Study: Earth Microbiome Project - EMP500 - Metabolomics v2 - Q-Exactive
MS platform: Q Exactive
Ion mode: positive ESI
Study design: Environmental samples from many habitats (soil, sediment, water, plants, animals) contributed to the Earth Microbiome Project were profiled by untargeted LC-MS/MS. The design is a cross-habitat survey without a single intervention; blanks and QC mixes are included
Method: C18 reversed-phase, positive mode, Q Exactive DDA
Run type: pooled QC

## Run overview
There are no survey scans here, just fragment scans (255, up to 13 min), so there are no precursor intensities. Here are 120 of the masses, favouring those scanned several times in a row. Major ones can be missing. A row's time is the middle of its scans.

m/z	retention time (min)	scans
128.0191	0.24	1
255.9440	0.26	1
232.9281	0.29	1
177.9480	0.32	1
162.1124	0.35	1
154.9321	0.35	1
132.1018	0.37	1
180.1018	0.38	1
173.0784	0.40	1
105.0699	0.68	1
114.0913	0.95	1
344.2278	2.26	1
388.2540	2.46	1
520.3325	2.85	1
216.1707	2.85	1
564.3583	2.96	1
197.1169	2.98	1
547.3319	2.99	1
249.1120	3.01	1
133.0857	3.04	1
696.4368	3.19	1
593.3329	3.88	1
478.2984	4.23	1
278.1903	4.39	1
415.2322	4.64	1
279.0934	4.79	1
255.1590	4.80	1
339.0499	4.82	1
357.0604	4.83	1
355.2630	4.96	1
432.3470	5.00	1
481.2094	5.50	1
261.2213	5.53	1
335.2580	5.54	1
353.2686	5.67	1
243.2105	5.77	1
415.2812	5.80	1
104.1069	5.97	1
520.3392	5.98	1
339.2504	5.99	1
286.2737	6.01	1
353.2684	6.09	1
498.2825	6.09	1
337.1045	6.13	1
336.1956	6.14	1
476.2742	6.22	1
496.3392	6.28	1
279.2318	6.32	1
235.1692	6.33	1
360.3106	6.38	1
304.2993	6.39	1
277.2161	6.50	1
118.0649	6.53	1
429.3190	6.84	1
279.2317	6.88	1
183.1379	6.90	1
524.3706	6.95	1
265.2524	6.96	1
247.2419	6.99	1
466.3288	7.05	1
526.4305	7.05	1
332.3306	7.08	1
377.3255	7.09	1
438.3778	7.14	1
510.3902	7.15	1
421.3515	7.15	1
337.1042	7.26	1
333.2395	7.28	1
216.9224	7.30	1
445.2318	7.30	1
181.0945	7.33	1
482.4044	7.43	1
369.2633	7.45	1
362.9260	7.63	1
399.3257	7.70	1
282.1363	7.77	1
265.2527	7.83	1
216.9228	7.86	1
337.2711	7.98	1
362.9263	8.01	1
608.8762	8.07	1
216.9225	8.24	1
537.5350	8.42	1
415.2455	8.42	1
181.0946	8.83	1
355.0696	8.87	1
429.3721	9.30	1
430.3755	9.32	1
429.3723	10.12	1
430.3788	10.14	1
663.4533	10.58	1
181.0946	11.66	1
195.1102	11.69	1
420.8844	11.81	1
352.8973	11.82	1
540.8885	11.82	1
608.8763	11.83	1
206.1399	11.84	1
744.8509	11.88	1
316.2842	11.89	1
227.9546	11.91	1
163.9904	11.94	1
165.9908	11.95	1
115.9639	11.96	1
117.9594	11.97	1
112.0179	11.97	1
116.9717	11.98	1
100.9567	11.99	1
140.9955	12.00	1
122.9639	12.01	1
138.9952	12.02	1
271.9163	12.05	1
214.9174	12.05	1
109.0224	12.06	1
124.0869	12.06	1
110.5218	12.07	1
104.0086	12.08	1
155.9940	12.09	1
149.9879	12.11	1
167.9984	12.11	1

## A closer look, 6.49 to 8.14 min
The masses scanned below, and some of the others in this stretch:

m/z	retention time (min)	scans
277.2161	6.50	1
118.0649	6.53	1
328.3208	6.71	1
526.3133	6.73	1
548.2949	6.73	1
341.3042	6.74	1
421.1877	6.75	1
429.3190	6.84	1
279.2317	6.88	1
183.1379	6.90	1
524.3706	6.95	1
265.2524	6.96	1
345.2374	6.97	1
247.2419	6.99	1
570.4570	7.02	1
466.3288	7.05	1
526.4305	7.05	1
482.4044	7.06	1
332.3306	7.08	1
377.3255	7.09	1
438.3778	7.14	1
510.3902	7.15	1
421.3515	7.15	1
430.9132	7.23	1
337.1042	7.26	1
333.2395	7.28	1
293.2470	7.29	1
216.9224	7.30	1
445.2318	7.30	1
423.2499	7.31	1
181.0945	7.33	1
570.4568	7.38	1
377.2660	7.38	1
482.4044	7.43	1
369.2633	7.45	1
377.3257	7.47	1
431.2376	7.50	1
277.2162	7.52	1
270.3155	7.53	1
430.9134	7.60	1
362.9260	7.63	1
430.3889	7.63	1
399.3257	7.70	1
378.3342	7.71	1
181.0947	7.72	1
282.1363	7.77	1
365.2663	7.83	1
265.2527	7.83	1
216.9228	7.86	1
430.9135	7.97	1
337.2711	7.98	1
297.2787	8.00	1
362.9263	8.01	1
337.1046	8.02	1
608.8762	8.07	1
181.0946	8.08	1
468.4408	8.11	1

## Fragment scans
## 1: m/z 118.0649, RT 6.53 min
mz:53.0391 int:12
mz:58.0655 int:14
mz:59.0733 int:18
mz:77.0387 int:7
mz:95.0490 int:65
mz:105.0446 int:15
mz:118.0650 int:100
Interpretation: Tentative composition C8H8N+.

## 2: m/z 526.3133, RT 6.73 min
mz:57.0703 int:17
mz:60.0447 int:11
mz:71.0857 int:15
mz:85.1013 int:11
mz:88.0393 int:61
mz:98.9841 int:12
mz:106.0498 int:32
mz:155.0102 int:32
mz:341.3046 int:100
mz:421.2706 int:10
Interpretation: Tentatively the lipid LPS 18:0 (C24H48NO9P, [M+H]+).
Peak assignments:
  57.0703 = C4H9+
  60.0447 = C2H6NO+
  71.0857 = C5H11+
  85.1013 = C6H13+
  88.0393 = C3H6NO2+
  98.9841 = H4O4P+
  106.0498 = C3H8NO3+
  155.0102 = C3H8O5P+
  341.3046 = C21H41O3+
  421.2706 = C21H42O6P+

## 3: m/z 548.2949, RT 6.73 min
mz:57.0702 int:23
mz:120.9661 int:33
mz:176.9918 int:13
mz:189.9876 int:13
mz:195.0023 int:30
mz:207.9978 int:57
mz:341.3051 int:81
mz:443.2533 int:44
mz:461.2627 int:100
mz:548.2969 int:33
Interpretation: Comes out with scan 2, and together they fit one molecule, C24H48NO9P, as [M+H]+ there and [M+Na]+ here. Tentatively the lipid LPS 18:0 (C24H48NO9P, [M+Na]+).
Peak assignments:
  57.0702 = C4H9+
  176.9918 = C3H7NaO5P+
  189.9876 = C3H6NNaO5P+
  195.0023 = C3H9NaO6P+
  207.9978 = C3H8NNaO6P+
  341.3051 = C21H41O3+
  443.2533 = C21H41NaO6P+
  461.2627 = C21H43NaO7P+ (C3H5NO2 lost)
  548.2969 = precursor

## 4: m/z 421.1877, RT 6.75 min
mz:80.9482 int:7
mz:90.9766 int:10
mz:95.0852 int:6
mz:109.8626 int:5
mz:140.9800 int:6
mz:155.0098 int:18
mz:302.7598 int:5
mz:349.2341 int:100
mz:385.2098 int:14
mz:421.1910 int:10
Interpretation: Mass differences fit HCl to 385.2098. By mass alone: 95.0852 C7H11+.

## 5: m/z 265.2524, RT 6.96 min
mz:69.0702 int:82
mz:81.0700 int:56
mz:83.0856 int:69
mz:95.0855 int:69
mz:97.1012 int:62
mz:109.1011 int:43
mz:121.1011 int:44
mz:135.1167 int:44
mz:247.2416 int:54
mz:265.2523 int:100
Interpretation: [M+H-H2O]+ of FA 18:1, C18H34O2; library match, given at the level the spectrum supports. Double-bond position and branching are not determined. Class: fatty acid.
Peak assignments:
  69.0702 = C5H9+
  81.0700 = C6H9+
  83.0856 = C6H11+
  95.0855 = C7H11+
  97.1012 = C7H13+
  109.1011 = C8H13+
  121.1011 = C9H13+
  135.1167 = C10H15+
  247.2416 = C18H31+ (H2O lost)
  265.2523 = precursor

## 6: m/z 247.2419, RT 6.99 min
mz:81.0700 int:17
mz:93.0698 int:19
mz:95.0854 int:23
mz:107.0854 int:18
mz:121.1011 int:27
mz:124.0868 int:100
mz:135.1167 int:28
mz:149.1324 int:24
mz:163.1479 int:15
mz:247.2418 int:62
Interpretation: Elutes with scan 5, and together they fit one molecule, C18H34O2, as [M+H-H2O]+ there and [M+H-2H2O]+ here. So this ion is probably C18H31+.
Possible structures (probability):
  octadeca-7,9,12-trien-6-ol, CCCCCC=CCC=CC=CC(O)CCCCC as [M+H-H2O]+, p=16%
  octadeca-9,12,15-trien-8-ol, CCC=CCC=CCC=CC(O)CCCCCCC as [M+H-H2O]+, p=8%
  octadeca-3,6,9,12-tetraene, CCC=CCC=CCC=CCC=CCCCCC as [M+H]+, p=6%
  other, p=70%
Peak assignments:
  81.0700 = C6H9+
  93.0698 = C7H9+
  95.0854 = C7H11+
  107.0854 = C8H11+
  121.1011 = C9H13+
  135.1167 = C10H15+
  149.1324 = C11H17+ (C7H14 lost)
  163.1479 = C12H19+ (C6H12 lost)
  247.2418 = precursor

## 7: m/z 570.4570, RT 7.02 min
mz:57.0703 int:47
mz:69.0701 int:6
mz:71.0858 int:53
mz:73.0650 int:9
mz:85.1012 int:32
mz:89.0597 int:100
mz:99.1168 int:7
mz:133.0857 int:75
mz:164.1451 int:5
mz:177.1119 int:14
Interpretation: Tentatively CCCCCCCCCCCCCOCCOCCOCCOCCOCCOCCOCCOCCO or a related isomer (C29H60O9, [M+NH4]+). Likely class: Organooxygen compounds.
Peak assignments:
  57.0703 = C4H9+
  69.0701 = C5H9+
  71.0858 = C5H11+
  73.0650 = C4H9O+
  85.1012 = C6H13+
  89.0597 = C4H9O2+
  99.1168 = C7H15+
  133.0857 = C6H13O3+
  177.1119 = C8H17O4+

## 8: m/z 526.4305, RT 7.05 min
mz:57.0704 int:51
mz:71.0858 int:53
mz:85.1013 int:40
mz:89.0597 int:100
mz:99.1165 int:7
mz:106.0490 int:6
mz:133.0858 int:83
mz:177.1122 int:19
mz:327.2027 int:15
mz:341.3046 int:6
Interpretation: Tentatively CCCCCCCCCCCCCOCCOCCOCCOCCOCCOCCOCCO or a related isomer (C27H56O8, [M+NH4]+). Likely class: Organooxygen compounds.
Peak assignments:
  57.0704 = C4H9+
  71.0858 = C5H11+
  85.1013 = C6H13+
  99.1165 = C7H15+

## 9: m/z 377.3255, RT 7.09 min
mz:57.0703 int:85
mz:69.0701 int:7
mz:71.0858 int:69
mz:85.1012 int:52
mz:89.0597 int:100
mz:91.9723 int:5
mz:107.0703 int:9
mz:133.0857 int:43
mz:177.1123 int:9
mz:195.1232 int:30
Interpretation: Tentatively 2-[2-[2-(2-tridecoxyethoxy)ethoxy]ethoxy]ethanol, CCCCCCCCCCCCCOCCOCCOCCOCCO or a related isomer (C21H44O5, [M+H]+). Likely class: Organooxygen compounds.
Peak assignments:
  57.0703 = C4H9+
  69.0701 = C5H9+
  71.0858 = C5H11+
  85.1012 = C6H13+
  107.0703 = C4H11O3+
  195.1232 = C8H19O5+

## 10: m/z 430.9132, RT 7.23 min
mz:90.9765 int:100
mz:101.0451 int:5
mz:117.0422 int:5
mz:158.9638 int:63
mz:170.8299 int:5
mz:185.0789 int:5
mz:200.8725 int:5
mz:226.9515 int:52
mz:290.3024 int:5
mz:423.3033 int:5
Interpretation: Reads as salt cluster ion.

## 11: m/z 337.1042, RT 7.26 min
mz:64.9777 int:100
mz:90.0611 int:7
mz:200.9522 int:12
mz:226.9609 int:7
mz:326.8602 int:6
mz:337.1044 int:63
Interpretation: Tentative composition C18H18NaO5+. This scan alone may not settle the call. Some main peaks are unassigned, so the spectrum may be mixed.

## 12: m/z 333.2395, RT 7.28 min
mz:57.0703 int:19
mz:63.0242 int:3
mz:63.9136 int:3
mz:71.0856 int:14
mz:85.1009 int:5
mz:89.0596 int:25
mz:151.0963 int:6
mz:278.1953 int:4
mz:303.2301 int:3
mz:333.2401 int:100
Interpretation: Tentatively the lipid FA 18:2;O methyl ester (C19H34O3, [M+Na]+). Another ion of the same compound would help confirm this.
Peak assignments:
  57.0703 = C4H9+
  71.0856 = C5H11+
  85.1009 = C6H13+
  303.2301 = C18H32NaO2+ (CH2O lost)
  333.2401 = precursor

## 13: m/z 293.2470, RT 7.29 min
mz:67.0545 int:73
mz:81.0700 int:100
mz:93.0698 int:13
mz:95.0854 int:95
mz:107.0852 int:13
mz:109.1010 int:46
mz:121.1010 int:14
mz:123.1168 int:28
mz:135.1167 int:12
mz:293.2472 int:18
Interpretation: Tentatively the lipid FA 18:3 methyl ester (C19H32O2, [M+H]+).
Peak assignments:
  67.0545 = C5H7+
  81.0700 = C6H9+
  93.0698 = C7H9+
  95.0854 = C7H11+
  107.0852 = C8H11+
  109.1010 = C8H13+
  121.1010 = C9H13+
  123.1168 = C9H15+
  135.1167 = C10H15+
  293.2472 = precursor

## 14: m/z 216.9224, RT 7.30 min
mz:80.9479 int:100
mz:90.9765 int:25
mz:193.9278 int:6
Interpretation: Likely salt cluster ion: C2O2ClF3Na3+. This scan alone may not settle the call.

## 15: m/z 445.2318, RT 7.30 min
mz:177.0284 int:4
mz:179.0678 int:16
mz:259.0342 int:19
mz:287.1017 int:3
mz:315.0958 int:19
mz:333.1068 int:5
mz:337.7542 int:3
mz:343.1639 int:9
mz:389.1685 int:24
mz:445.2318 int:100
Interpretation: [M+Na]+ of C20H39O7P; best candidate, uncertain: dibutyl 2-dibutoxyphosphorylbutanedioate, CCCCOC(=O)CC(C(=O)OCCCC)P(=O)(OCCCC)OCCCC. Likely class: Organic phosphonic acids and derivatives.
Possible structures for C20H39O7P [M+Na]+ (probability):
  dibutyl 2-dibutoxyphosphorylbutanedioate, CCCCOC(=O)CC(C(=O)OCCCC)P(=O)(OCCCC)OCCCC, p=54%
  CC(C)COC(=O)CC(C(=O)OCC(C)C)P(=O)(OCC(C)C)OCC(C)C (in silico), p=6%
  other, p=40%
Peak assignments:
  177.0284 = C4H11NaO4P+
  179.0678 = C8H12NaO3+
  259.0342 = C8H13NaO6P+
  287.1017 = C11H21NaO5P+
  315.0958 = C12H21NaO6P+
  333.1068 = C12H23NaO7P+
  343.1639 = C15H29NaO5P+
  389.1685 = C16H31NaO7P+ (C4H8 lost)
  445.2318 = precursor

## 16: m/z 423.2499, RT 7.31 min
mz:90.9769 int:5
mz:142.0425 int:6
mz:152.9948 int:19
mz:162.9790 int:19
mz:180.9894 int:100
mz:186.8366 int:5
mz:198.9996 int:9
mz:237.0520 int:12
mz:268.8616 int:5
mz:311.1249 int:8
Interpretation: Elutes with scan 15, and the two masses fit one molecule, C20H39O7P, as [M+Na]+ there and [M+H]+ here. [M+H]+ of C20H39O7P; best candidate, uncertain: dibutyl 2-dibutoxyphosphorylbutanedioate, CCCCOC(=O)CC(C(=O)OCCCC)P(=O)(OCCCC)OCCCC.
Possible structures for C20H39O7P [M+H]+ (probability):
  dibutyl 2-dibutoxyphosphorylbutanedioate, CCCCOC(=O)CC(C(=O)OCCCC)P(=O)(OCCCC)OCCCC, p=61%
  other, p=39%
Peak assignments:
  152.9948 = C3H6O5P+
  162.9790 = C4H4O5P+
  180.9894 = C4H6O6P+
  198.9996 = C4H8O7P+
  237.0520 = C8H14O6P+
  311.1249 = C12H24O7P+

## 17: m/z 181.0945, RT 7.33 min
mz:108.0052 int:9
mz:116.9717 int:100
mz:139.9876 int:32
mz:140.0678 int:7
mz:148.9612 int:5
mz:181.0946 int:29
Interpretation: Tentative composition C7H14N2NaO2+. Some main peaks are unassigned, so the spectrum may be mixed.

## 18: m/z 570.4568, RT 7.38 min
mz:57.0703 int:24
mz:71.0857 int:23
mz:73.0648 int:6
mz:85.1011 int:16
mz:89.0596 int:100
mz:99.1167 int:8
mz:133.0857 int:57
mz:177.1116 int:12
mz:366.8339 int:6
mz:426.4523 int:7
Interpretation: Tentatively CCCCCCCCCCCCCOCCOCCOCCOCCOCCOCCOCCOCCO or a related isomer (C29H60O9, [M+NH4]+). Likely class: Organooxygen compounds.
Peak assignments:
  57.0703 = C4H9+
  71.0857 = C5H11+
  73.0648 = C4H9O+
  85.1011 = C6H13+
  89.0596 = C4H9O2+
  99.1167 = C7H15+
  133.0857 = C6H13O3+
  177.1116 = C8H17O4+

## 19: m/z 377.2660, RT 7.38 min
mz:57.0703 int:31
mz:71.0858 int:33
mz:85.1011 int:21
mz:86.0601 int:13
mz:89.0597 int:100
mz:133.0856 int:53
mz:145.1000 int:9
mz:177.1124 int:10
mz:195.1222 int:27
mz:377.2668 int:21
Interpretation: Likely the lipid MG 18:2 (C21H38O4, [M+Na]+). Another ion of the same compound would help confirm this.
Peak assignments:
  57.0703 = C4H9+
  71.0858 = C5H11+
  85.1011 = C6H13+
  377.2668 = precursor

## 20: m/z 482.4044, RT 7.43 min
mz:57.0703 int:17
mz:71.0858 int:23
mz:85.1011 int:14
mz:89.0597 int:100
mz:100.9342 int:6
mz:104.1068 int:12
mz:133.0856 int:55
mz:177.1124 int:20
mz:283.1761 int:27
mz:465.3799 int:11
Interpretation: C25H56NO7+; most likely C25H52O7 as [M+NH4]+. No structure assigned. Likely class: Organooxygen compounds.
Possible structures for C25H52O7 [M+NH4]+ (probability):
  CCCCCCCCCCCCCOCCOCCOCCOCCOCCOCCO, p=28%
  CCCCCCCCCCCC(C)OCCOCCOCCOCCOCCOCCO (in silico), p=6%
  other, p=66%
Peak assignments:
  57.0703 = C4H9+
  71.0858 = C5H11+
  85.1011 = C6H13+

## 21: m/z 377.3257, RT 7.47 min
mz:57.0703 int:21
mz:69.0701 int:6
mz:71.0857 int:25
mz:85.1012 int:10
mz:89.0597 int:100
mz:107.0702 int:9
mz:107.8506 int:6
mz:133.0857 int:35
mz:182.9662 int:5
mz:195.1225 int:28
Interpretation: Tentatively 2-[2-[2-(2-tridecoxyethoxy)ethoxy]ethoxy]ethanol, CCCCCCCCCCCCCOCCOCCOCCOCCO or a related isomer (C21H44O5, [M+H]+). Likely class: Organooxygen compounds.
Peak assignments:
  57.0703 = C4H9+
  69.0701 = C5H9+
  71.0857 = C5H11+
  85.1012 = C6H13+
  107.0702 = C4H11O3+
  195.1225 = C8H19O5+

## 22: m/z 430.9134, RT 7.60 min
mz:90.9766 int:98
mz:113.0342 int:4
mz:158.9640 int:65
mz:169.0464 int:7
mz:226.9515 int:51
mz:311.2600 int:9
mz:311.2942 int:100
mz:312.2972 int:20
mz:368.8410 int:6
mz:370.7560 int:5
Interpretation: Reads as salt cluster ion.

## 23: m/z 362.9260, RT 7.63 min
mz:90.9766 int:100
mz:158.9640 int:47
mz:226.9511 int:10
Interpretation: Reads as salt cluster ion.

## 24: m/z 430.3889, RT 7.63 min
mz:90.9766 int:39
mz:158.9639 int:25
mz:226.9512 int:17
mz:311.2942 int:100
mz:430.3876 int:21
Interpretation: Tentatively bis(2-hydroxyethyl)-methyl-(2-octadecanoyloxyethyl)azanium, CCCCCCCCCCCCCCCCCC(=O)OCC[N+](C)(CCO)CCO or a related isomer (C25H52NO4, [M]+). This scan alone may not settle the call.
Peak assignments:
  311.2942 = C20H39O2+
  430.3876 = precursor

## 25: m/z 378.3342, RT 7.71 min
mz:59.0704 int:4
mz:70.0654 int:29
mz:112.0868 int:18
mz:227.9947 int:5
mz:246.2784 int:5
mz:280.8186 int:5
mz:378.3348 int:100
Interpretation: By mass alone: 112.0868 C5H10N3+, 70.0654 C4H8N+. Often a marker: 70.0654 (proline immonium); isomers are possible.

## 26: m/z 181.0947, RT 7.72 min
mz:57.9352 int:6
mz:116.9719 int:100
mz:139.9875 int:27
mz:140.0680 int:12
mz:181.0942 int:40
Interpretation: Tentative composition C7H14N2NaO2+. Some main peaks are unassigned, so the spectrum may be mixed.

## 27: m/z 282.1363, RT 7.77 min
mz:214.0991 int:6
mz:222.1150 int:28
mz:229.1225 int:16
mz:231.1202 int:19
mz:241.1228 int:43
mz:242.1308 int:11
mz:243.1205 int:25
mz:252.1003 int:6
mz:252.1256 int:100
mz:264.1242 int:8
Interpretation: Mass differences fit CH2O to 252.1256, C2H4O2 to 222.1150. Candidate ion formulas, none certain: C14H21ClN3O+ 0.49; C13H21N3O2P+ 0.22.

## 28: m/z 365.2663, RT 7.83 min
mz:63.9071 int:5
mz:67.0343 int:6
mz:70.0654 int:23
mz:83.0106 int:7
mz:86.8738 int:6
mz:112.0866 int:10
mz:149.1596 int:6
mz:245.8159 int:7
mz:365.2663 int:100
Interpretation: By mass alone: 112.0866 C5H10N3+, 70.0654 C4H8N+. Often a marker: 70.0654 (proline immonium); isomers are possible.

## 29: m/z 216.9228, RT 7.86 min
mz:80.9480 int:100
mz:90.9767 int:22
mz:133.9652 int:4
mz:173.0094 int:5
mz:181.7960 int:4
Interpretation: Reads as inorganic or metal-containing ion.

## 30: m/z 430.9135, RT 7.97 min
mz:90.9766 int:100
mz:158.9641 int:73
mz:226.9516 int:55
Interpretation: Reads as salt cluster ion.

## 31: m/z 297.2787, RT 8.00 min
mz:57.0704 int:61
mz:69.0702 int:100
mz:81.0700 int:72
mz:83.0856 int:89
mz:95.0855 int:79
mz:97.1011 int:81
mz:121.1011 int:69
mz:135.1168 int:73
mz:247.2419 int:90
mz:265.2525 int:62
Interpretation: Tentatively the lipid FA 18:1 methyl ester (C19H36O2, [M+H]+).
Peak assignments:
  57.0704 = C4H9+
  69.0702 = C5H9+
  81.0700 = C6H9+
  83.0856 = C6H11+
  95.0855 = C7H11+
  97.1011 = C7H13+
  121.1011 = C9H13+
  135.1168 = C10H15+
  247.2419 = C18H31+
  265.2525 = C18H33O+ (CH4O lost)

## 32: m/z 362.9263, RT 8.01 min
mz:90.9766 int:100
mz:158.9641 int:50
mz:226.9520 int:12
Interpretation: Reads as salt cluster ion.

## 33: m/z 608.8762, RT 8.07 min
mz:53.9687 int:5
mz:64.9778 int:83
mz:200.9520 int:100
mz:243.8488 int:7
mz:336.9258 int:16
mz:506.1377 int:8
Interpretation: Reads as inorganic or metal-containing ion.

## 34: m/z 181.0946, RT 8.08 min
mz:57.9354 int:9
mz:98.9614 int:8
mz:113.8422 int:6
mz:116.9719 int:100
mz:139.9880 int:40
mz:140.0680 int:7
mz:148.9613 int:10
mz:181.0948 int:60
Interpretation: Tentative composition C7H14N2NaO2+. Some main peaks are unassigned, so the spectrum may be mixed.

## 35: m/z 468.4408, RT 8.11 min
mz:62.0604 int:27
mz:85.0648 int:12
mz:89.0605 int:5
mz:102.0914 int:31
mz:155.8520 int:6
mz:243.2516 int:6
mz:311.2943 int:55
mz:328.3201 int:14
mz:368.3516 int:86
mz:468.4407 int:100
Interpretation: Likely CCCCCCCCCCCCCCCCCC(=O)OCCN1C(C)(C)CC(O)CC1(C)C or a close isomer (C29H57NO3, [M+H]+). Likely class: Fatty Acyls.
Peak assignments:
  62.0604 = C2H8NO+
  85.0648 = C5H9O+
  102.0914 = C5H12NO+
  311.2943 = C20H39O2+
  328.3201 = C20H42NO2+
  368.3516 = C23H46NO2+
  468.4407 = precursor

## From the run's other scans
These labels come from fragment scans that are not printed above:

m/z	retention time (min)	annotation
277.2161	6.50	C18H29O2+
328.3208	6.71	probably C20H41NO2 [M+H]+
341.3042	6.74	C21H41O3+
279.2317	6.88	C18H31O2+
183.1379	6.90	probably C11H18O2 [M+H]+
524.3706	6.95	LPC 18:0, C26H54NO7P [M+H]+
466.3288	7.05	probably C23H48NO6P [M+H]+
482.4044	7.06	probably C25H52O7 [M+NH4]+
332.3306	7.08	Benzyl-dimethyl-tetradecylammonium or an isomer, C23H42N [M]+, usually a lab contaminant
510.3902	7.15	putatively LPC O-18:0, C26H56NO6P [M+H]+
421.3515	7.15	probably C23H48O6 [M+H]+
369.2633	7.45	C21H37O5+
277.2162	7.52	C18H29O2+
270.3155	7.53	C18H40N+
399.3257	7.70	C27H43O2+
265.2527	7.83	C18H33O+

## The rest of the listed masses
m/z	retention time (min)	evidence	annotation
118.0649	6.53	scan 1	tentatively C8H8N+
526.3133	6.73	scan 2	tentatively LPS 18:0, C24H48NO9P [M+H]+
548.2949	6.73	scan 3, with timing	probably [M+Na]+ of the molecule that gives 526.3133 (tentatively LPS 18:0)
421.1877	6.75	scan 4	unassigned
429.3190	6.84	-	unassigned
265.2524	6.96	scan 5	putatively FA 18:1, C18H34O2 [M+H-H2O]+
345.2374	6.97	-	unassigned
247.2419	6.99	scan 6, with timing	probably [M+H-2H2O]+ of the molecule that gives 265.2524 (putatively FA 18:1)
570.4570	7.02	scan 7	tentatively CCCCCCCCCCCCCOCCOCCOCCOCCOCCOCCOCCOCCO or an isomer, C29H60O9 [M+NH4]+, usually a lab contaminant
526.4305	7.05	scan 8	tentatively CCCCCCCCCCCCCOCCOCCOCCOCCOCCOCCOCCO or an isomer, C27H56O8 [M+NH4]+, usually a lab contaminant
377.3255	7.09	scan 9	tentatively 2-[2-[2-(2-tridecoxyethoxy)ethoxy]ethoxy]ethanol or an isomer, C21H44O5 [M+H]+, usually a lab contaminant
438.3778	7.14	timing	probably [M+NH4]+ of the molecule that gives 421.3515 (C23H48O6)
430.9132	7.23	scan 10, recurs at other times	probably a salt cluster ion (perhaps background, or a peak's tail)
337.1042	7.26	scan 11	tentatively C18H18NaO5+ (the spectrum may be mixed)
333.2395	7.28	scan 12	tentatively FA 18:2;O methyl ester, C19H34O3 [M+Na]+
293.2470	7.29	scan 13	tentatively FA 18:3 methyl ester, C19H32O2 [M+H]+
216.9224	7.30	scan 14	probably a salt cluster ion
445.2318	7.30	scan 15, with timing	probably [M+Na]+ of the molecule that gives 423.2499 (tentatively dibutyl 2-dibutoxyphosphorylbutanedioate), usually a lab contaminant
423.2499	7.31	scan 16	tentatively dibutyl 2-dibutoxyphosphorylbutanedioate, C20H39O7P [M+H]+, usually a lab contaminant
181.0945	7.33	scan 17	tentatively C7H14N2NaO2+ (the spectrum may be mixed)
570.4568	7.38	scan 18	tentatively CCCCCCCCCCCCCOCCOCCOCCOCCOCCOCCOCCOCCO or an isomer, C29H60O9 [M+NH4]+, usually a lab contaminant
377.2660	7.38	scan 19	likely MG 18:2, C21H38O4 [M+Na]+
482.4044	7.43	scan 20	probably C25H52O7 [M+NH4]+
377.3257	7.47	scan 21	tentatively 2-[2-[2-(2-tridecoxyethoxy)ethoxy]ethoxy]ethanol or an isomer, C21H44O5 [M+H]+, usually a lab contaminant
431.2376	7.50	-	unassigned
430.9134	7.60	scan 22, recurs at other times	probably a salt cluster ion (perhaps background, or a peak's tail)
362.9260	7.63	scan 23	probably a salt cluster ion
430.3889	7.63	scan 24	tentatively bis(2-hydroxyethyl)-methyl-(2-octadecanoyloxyethyl)azanium or an isomer, C25H52NO4 [M]+, usually a lab contaminant
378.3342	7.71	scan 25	unassigned
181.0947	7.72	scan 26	tentatively C7H14N2NaO2+ (the spectrum may be mixed)
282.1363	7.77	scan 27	unassigned
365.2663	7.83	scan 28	unassigned
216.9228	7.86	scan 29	probably an inorganic or metal-containing ion
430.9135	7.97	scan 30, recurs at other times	probably a salt cluster ion (perhaps background, or a peak's tail)
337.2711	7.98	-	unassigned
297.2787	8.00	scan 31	tentatively FA 18:1 methyl ester, C19H36O2 [M+H]+
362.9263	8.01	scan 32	probably a salt cluster ion
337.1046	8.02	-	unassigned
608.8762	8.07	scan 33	probably an inorganic or metal-containing ion
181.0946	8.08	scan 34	tentatively C7H14N2NaO2+ (the spectrum may be mixed)
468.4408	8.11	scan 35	likely CCCCCCCCCCCCCCCCCC(=O)OCCN1C(C)(C)CC(O)CC1(C)C or an isomer, C29H57NO3 [M+H]+, usually a lab contaminant

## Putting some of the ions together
- At 6.73 min, 2 masses probably come from one molecule, tentatively LPS 18:0 (C24H48NO9P): 526.3133 [M+H]+ and 548.2949 [M+Na]+.
- At 6.96 min, 2 masses probably come from one molecule, putatively FA 18:1 (C18H34O2): 265.2524 [M+H-H2O]+ and 247.2419 [M+H-2H2O]+.
- At 7.15 min, 2 masses probably come from one molecule, C23H48O6: 421.3515 [M+H]+ and 438.3778 [M+NH4]+.
- At 7.31 min, 2 masses probably come from one molecule, tentatively dibutyl 2-dibutoxyphosphorylbutanedioate (C20H39O7P), usually a lab contaminant: 423.2499 [M+H]+ and 445.2318 [M+Na]+.